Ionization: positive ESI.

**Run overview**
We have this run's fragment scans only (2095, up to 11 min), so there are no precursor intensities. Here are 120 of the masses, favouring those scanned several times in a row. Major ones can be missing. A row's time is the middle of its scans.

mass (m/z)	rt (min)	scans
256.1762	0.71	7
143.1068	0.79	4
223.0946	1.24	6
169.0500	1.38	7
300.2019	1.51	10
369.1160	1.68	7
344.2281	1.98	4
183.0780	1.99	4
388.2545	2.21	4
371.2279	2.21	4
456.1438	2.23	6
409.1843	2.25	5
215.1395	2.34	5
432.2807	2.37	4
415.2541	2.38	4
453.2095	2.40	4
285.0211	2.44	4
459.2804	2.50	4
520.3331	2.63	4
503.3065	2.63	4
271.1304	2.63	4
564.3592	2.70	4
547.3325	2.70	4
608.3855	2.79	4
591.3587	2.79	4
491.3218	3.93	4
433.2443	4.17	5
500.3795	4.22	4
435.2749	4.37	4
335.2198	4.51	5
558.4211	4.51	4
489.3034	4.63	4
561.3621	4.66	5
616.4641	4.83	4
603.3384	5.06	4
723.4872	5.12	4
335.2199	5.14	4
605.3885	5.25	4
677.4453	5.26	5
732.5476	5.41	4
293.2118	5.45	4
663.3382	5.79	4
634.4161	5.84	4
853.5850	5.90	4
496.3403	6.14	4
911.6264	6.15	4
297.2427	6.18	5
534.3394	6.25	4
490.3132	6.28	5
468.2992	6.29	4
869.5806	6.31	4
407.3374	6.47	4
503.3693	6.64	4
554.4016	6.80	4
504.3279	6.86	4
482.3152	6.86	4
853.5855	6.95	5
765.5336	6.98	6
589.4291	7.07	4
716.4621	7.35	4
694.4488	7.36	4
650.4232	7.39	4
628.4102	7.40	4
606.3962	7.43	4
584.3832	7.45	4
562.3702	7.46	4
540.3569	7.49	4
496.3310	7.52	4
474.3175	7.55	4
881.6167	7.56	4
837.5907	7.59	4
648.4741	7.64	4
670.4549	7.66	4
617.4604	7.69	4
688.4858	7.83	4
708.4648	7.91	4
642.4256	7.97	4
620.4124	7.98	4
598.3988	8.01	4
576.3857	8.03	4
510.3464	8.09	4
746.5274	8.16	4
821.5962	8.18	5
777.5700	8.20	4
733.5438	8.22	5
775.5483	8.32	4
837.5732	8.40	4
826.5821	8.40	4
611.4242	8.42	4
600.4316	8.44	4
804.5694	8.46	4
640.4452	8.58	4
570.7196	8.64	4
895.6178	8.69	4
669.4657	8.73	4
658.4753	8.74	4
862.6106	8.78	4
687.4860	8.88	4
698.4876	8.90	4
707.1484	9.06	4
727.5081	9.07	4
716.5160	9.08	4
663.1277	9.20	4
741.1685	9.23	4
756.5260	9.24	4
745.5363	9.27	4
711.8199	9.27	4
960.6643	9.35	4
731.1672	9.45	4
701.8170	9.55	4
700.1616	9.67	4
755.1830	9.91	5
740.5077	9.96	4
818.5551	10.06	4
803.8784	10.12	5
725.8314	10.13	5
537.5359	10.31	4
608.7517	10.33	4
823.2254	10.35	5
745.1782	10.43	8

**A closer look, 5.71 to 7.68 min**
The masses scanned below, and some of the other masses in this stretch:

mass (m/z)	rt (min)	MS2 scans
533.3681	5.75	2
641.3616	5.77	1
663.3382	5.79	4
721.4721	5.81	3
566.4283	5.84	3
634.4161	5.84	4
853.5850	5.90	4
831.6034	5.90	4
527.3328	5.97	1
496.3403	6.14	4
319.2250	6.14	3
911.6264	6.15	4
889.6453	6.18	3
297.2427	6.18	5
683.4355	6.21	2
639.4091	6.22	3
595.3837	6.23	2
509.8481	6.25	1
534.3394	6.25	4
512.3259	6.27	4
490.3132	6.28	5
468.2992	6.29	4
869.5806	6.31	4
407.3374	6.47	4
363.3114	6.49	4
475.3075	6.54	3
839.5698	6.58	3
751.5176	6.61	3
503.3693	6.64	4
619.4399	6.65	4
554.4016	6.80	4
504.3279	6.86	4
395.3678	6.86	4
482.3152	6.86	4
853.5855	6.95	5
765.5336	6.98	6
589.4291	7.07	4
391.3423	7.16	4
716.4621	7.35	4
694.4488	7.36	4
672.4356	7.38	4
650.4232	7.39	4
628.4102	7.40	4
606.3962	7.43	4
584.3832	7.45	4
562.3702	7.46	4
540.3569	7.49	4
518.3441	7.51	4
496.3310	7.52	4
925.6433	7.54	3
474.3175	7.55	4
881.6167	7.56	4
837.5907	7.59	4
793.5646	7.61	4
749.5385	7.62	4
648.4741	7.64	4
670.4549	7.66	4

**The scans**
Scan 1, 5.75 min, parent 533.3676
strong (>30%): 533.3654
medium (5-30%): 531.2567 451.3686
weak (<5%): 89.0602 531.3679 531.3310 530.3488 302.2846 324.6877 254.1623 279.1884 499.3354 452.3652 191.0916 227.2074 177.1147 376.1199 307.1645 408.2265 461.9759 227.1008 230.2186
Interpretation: Ion formula probably C26H54NaO9+. Another ion of the same compound would help confirm this.

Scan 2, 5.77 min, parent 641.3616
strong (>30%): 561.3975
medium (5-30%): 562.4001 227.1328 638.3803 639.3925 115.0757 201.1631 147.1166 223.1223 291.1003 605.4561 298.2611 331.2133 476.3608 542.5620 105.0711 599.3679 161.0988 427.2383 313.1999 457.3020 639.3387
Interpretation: Fragments with one fitting formula: 147.1166 C11H15+, 115.0757 C6H11O2+. No confident formula. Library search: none.

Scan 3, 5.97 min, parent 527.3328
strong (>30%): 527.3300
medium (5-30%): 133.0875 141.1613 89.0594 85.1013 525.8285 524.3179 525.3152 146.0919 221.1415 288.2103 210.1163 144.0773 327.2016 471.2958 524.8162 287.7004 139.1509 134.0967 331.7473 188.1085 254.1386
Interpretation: Fragments with one fitting formula: 146.0919 C5H12N3O2+, 134.0967 C9H12N+, 89.0594 C4H9O2+, 85.1013 C6H13+. No confident formula. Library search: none.

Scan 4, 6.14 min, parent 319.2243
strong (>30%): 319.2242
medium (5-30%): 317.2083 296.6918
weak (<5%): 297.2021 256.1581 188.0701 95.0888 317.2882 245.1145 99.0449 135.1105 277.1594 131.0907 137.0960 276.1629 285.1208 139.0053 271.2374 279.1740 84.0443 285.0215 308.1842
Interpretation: Composition C18H32NaO3+; not identified further. Another ion of the same compound would help confirm this.

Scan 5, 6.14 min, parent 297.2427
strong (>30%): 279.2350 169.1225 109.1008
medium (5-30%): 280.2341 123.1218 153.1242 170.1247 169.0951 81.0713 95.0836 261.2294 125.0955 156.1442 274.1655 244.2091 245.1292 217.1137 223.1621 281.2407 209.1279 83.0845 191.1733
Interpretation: Composition C18H33O3+; not identified further.

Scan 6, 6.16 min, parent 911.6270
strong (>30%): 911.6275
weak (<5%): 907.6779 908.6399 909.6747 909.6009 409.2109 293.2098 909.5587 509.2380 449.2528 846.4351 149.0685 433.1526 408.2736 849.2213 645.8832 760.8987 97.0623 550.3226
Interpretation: Ion formula probably C45H92NaO16+. Another ion of the same compound would help confirm this.

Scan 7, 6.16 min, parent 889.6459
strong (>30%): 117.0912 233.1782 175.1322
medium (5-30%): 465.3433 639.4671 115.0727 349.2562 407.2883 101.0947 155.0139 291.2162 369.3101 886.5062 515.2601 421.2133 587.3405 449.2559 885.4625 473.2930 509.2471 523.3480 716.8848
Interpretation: Ion formula probably C45H93O16+.

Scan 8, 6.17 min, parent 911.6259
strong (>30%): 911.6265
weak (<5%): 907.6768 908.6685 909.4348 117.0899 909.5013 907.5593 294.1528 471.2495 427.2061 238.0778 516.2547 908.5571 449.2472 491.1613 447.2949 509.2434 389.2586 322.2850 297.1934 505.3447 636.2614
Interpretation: Ion formula probably C45H92NaO16+. Another ion of the same compound would help confirm this.

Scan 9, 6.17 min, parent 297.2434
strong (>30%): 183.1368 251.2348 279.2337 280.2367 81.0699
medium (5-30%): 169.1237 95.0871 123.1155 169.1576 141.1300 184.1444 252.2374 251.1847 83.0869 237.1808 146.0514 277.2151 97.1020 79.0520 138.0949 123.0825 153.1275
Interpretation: Composition C18H33O3+; not identified further. A better scan would help confirm this.

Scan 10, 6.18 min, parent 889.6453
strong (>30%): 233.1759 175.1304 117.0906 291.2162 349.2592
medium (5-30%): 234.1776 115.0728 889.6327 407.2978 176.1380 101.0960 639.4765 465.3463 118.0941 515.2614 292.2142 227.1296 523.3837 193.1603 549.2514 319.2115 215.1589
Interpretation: Ion formula probably C45H93O16+. A better scan would help confirm this.

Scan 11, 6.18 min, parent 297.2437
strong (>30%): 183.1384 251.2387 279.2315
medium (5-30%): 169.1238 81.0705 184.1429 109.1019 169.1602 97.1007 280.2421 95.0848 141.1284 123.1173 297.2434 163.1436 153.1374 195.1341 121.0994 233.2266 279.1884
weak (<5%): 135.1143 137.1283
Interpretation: Composition C18H33O3+; not identified further. A better scan would help confirm this. Confidence 0.93.
Annotated peaks: 81.0705: C6H9+ | 95.0848: C7H11+ | 97.1007: C7H13+ | 109.1019: C8H13+ | 123.1173: C9H15+ | 183.1384: C11H19O2+ | 233.2266: C17H29+ loss of CH2O2 + H2O | 279.2315: C18H31O2+ loss of H2O | 297.2434: C18H33O3+ (precursor)

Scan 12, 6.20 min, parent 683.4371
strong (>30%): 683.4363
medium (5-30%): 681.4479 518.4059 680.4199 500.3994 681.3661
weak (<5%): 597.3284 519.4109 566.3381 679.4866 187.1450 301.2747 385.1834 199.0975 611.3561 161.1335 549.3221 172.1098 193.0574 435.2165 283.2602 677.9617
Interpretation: Ion formula probably C37H63O11+. A better scan would help confirm this.

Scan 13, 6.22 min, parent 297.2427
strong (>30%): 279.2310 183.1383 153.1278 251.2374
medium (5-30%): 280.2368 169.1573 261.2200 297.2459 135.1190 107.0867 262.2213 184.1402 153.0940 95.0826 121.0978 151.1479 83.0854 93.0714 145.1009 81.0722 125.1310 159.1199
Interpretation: C18H33O3+; most likely C18H32O3 as [M+H]+. No structure assigned. Confidence 0.82.
Annotated peaks: 83.0854: C6H11+ | 145.1009: C11H13+ | 151.1479: C11H19+ | 153.1278: C10H17O+ | 183.1383: C11H19O2+ | 251.2374: C17H31O+ loss of CH2O2 | 261.2200: C18H29O+ loss of 2 H2O | 279.2310: C18H31O2+ loss of H2O

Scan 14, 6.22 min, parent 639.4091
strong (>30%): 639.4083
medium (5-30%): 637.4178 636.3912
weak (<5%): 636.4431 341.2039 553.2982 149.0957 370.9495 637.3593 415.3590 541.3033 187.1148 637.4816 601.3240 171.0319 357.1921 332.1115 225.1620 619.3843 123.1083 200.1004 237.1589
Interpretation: Ion formula probably C33H60NaO10+. A better scan would help confirm this.

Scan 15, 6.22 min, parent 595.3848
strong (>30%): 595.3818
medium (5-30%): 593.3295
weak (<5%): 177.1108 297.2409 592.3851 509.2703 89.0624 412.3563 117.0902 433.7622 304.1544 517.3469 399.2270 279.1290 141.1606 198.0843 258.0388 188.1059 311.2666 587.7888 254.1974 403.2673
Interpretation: Ion formula probably C33H55O9+. A better scan would help confirm this.

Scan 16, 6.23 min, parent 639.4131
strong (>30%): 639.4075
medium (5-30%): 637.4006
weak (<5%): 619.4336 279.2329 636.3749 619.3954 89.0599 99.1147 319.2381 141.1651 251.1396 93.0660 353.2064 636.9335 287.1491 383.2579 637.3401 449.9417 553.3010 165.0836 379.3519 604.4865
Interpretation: Ion formula probably C35H59O10+. A better scan would help confirm this.

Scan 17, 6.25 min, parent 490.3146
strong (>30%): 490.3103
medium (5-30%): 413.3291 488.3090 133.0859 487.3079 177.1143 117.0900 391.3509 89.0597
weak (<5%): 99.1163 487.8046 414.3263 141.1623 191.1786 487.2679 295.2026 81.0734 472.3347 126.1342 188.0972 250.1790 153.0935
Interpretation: Fragments with one fitting formula: 133.0859 C6H13O3+, 99.1163 C7H15+, 89.0597 C4H9O2+. No confident formula. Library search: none.

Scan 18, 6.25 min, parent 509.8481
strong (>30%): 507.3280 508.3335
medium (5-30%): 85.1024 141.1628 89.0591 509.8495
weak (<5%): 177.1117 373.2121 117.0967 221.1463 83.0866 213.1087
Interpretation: Fragments with one fitting formula: 141.1628 C10H21+, 89.0591 C4H9O2+. No confident formula. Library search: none.

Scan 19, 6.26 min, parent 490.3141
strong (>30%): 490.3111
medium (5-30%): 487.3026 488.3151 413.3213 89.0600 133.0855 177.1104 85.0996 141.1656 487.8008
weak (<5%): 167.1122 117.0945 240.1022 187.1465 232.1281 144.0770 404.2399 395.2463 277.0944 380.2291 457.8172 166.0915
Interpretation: Fragments with one fitting formula: 133.0855 C6H13O3+, 89.0600 C4H9O2+. No confident formula. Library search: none.

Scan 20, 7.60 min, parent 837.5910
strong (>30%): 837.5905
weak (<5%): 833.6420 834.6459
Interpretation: Ion formula probably C42H86NaO14+. Another ion of the same compound would help confirm this.

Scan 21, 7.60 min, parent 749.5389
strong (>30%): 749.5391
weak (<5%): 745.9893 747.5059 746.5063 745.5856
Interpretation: Ion formula probably C38H78NaO12+. Another ion of the same compound would help confirm this.

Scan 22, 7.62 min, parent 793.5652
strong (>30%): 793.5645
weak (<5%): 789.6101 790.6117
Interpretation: Ion formula probably C40H82NaO13+. Another ion of the same compound would help confirm this.

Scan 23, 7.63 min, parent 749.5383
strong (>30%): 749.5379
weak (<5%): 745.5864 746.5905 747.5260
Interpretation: Ion formula probably C38H78NaO12+. Another ion of the same compound would help confirm this.

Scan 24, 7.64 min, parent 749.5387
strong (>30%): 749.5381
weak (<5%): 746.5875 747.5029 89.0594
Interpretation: Ion formula probably C38H78NaO12+. Another ion of the same compound would help confirm this.

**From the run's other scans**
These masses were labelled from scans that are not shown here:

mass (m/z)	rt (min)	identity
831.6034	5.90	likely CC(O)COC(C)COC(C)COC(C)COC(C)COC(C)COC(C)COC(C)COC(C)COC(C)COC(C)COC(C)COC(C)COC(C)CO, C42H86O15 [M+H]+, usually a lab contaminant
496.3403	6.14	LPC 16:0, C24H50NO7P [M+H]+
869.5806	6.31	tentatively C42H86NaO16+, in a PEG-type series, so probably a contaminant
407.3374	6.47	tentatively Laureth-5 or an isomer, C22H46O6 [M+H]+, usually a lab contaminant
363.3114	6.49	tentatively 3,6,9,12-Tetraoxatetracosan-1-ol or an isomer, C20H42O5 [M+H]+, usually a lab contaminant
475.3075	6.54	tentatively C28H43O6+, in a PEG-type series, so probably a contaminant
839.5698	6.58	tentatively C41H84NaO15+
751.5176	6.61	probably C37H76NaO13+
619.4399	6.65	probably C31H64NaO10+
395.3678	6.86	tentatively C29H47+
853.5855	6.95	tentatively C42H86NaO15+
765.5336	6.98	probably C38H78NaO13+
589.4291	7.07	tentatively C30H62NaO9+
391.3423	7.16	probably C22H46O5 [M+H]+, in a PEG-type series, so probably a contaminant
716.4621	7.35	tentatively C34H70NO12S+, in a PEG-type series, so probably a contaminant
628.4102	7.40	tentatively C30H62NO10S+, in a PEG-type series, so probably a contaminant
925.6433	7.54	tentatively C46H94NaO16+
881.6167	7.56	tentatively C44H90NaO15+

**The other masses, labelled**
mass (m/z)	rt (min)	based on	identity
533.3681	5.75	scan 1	tentatively C26H54NaO9+
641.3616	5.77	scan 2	unknown
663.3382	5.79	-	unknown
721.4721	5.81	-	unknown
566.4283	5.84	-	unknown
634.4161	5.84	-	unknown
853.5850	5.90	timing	probably [M+Na]+ of the molecule that gives 831.6034 (C42H86O15), usually a lab contaminant
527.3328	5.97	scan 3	unknown
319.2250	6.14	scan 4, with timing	probably [M+Na]+ of the molecule that gives 297.2427 (C18H32O3)
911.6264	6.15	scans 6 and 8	tentatively C45H92NaO16+
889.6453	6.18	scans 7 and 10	tentatively C45H93O16+
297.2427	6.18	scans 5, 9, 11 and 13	probably C18H32O3 [M+H]+
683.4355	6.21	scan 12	tentatively C37H63O11+
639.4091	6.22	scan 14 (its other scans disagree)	tentatively C33H60NaO10+
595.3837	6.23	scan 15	tentatively C33H55O9+
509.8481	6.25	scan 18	unknown
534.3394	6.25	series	likely an ethoxylated polymer, one of a series 44.026 Da apart in neutral mass
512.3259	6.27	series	likely an ethoxylated polymer, one of a series 44.026 Da apart in neutral mass
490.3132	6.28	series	likely an ethoxylated polymer, one of a series 44.026 Da apart in neutral mass
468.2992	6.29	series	likely an ethoxylated polymer, one of a series 44.026 Da apart in neutral mass
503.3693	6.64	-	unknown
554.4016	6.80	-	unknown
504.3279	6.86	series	likely an ethoxylated polymer, one of a series 44.026 Da apart in neutral mass
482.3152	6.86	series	likely an ethoxylated polymer, one of a series 44.026 Da apart in neutral mass
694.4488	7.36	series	likely an ethoxylated polymer, one of a series 44.026 Da apart in neutral mass
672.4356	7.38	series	likely an ethoxylated polymer, one of a series 44.026 Da apart in neutral mass
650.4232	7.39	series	likely an ethoxylated polymer, one of a series 44.026 Da apart in neutral mass
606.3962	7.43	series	likely an ethoxylated polymer, one of a series 44.026 Da apart in neutral mass
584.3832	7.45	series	likely an ethoxylated polymer, one of a series 44.026 Da apart in neutral mass
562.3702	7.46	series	likely an ethoxylated polymer, one of a series 44.026 Da apart in neutral mass
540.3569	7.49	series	likely an ethoxylated polymer, one of a series 44.026 Da apart in neutral mass
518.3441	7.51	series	likely an ethoxylated polymer, one of a series 44.026 Da apart in neutral mass
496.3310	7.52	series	likely an ethoxylated polymer, one of a series 44.026 Da apart in neutral mass
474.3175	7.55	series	likely an ethoxylated polymer, one of a series 44.026 Da apart in neutral mass
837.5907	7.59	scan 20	tentatively C42H86NaO14+
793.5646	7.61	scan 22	tentatively C40H82NaO13+
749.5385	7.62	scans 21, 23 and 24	tentatively C38H78NaO12+
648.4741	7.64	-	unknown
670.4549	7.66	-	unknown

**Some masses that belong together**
- At 5.90 min, 2 masses probably come from one molecule, likely CC(O)COC(C)COC(C)COC(C)COC(C)COC(C)COC(C)COC(C)COC(C)COC(C)COC(C)COC(C)COC(C)COC(C)CO (C42H86O15), usually a lab contaminant: 831.6034 [M+H]+ and 853.5850 [M+Na]+.
- At 6.18 min, 2 masses probably come from one molecule, C18H32O3: 297.2427 [M+H]+ and 319.2250 [M+Na]+.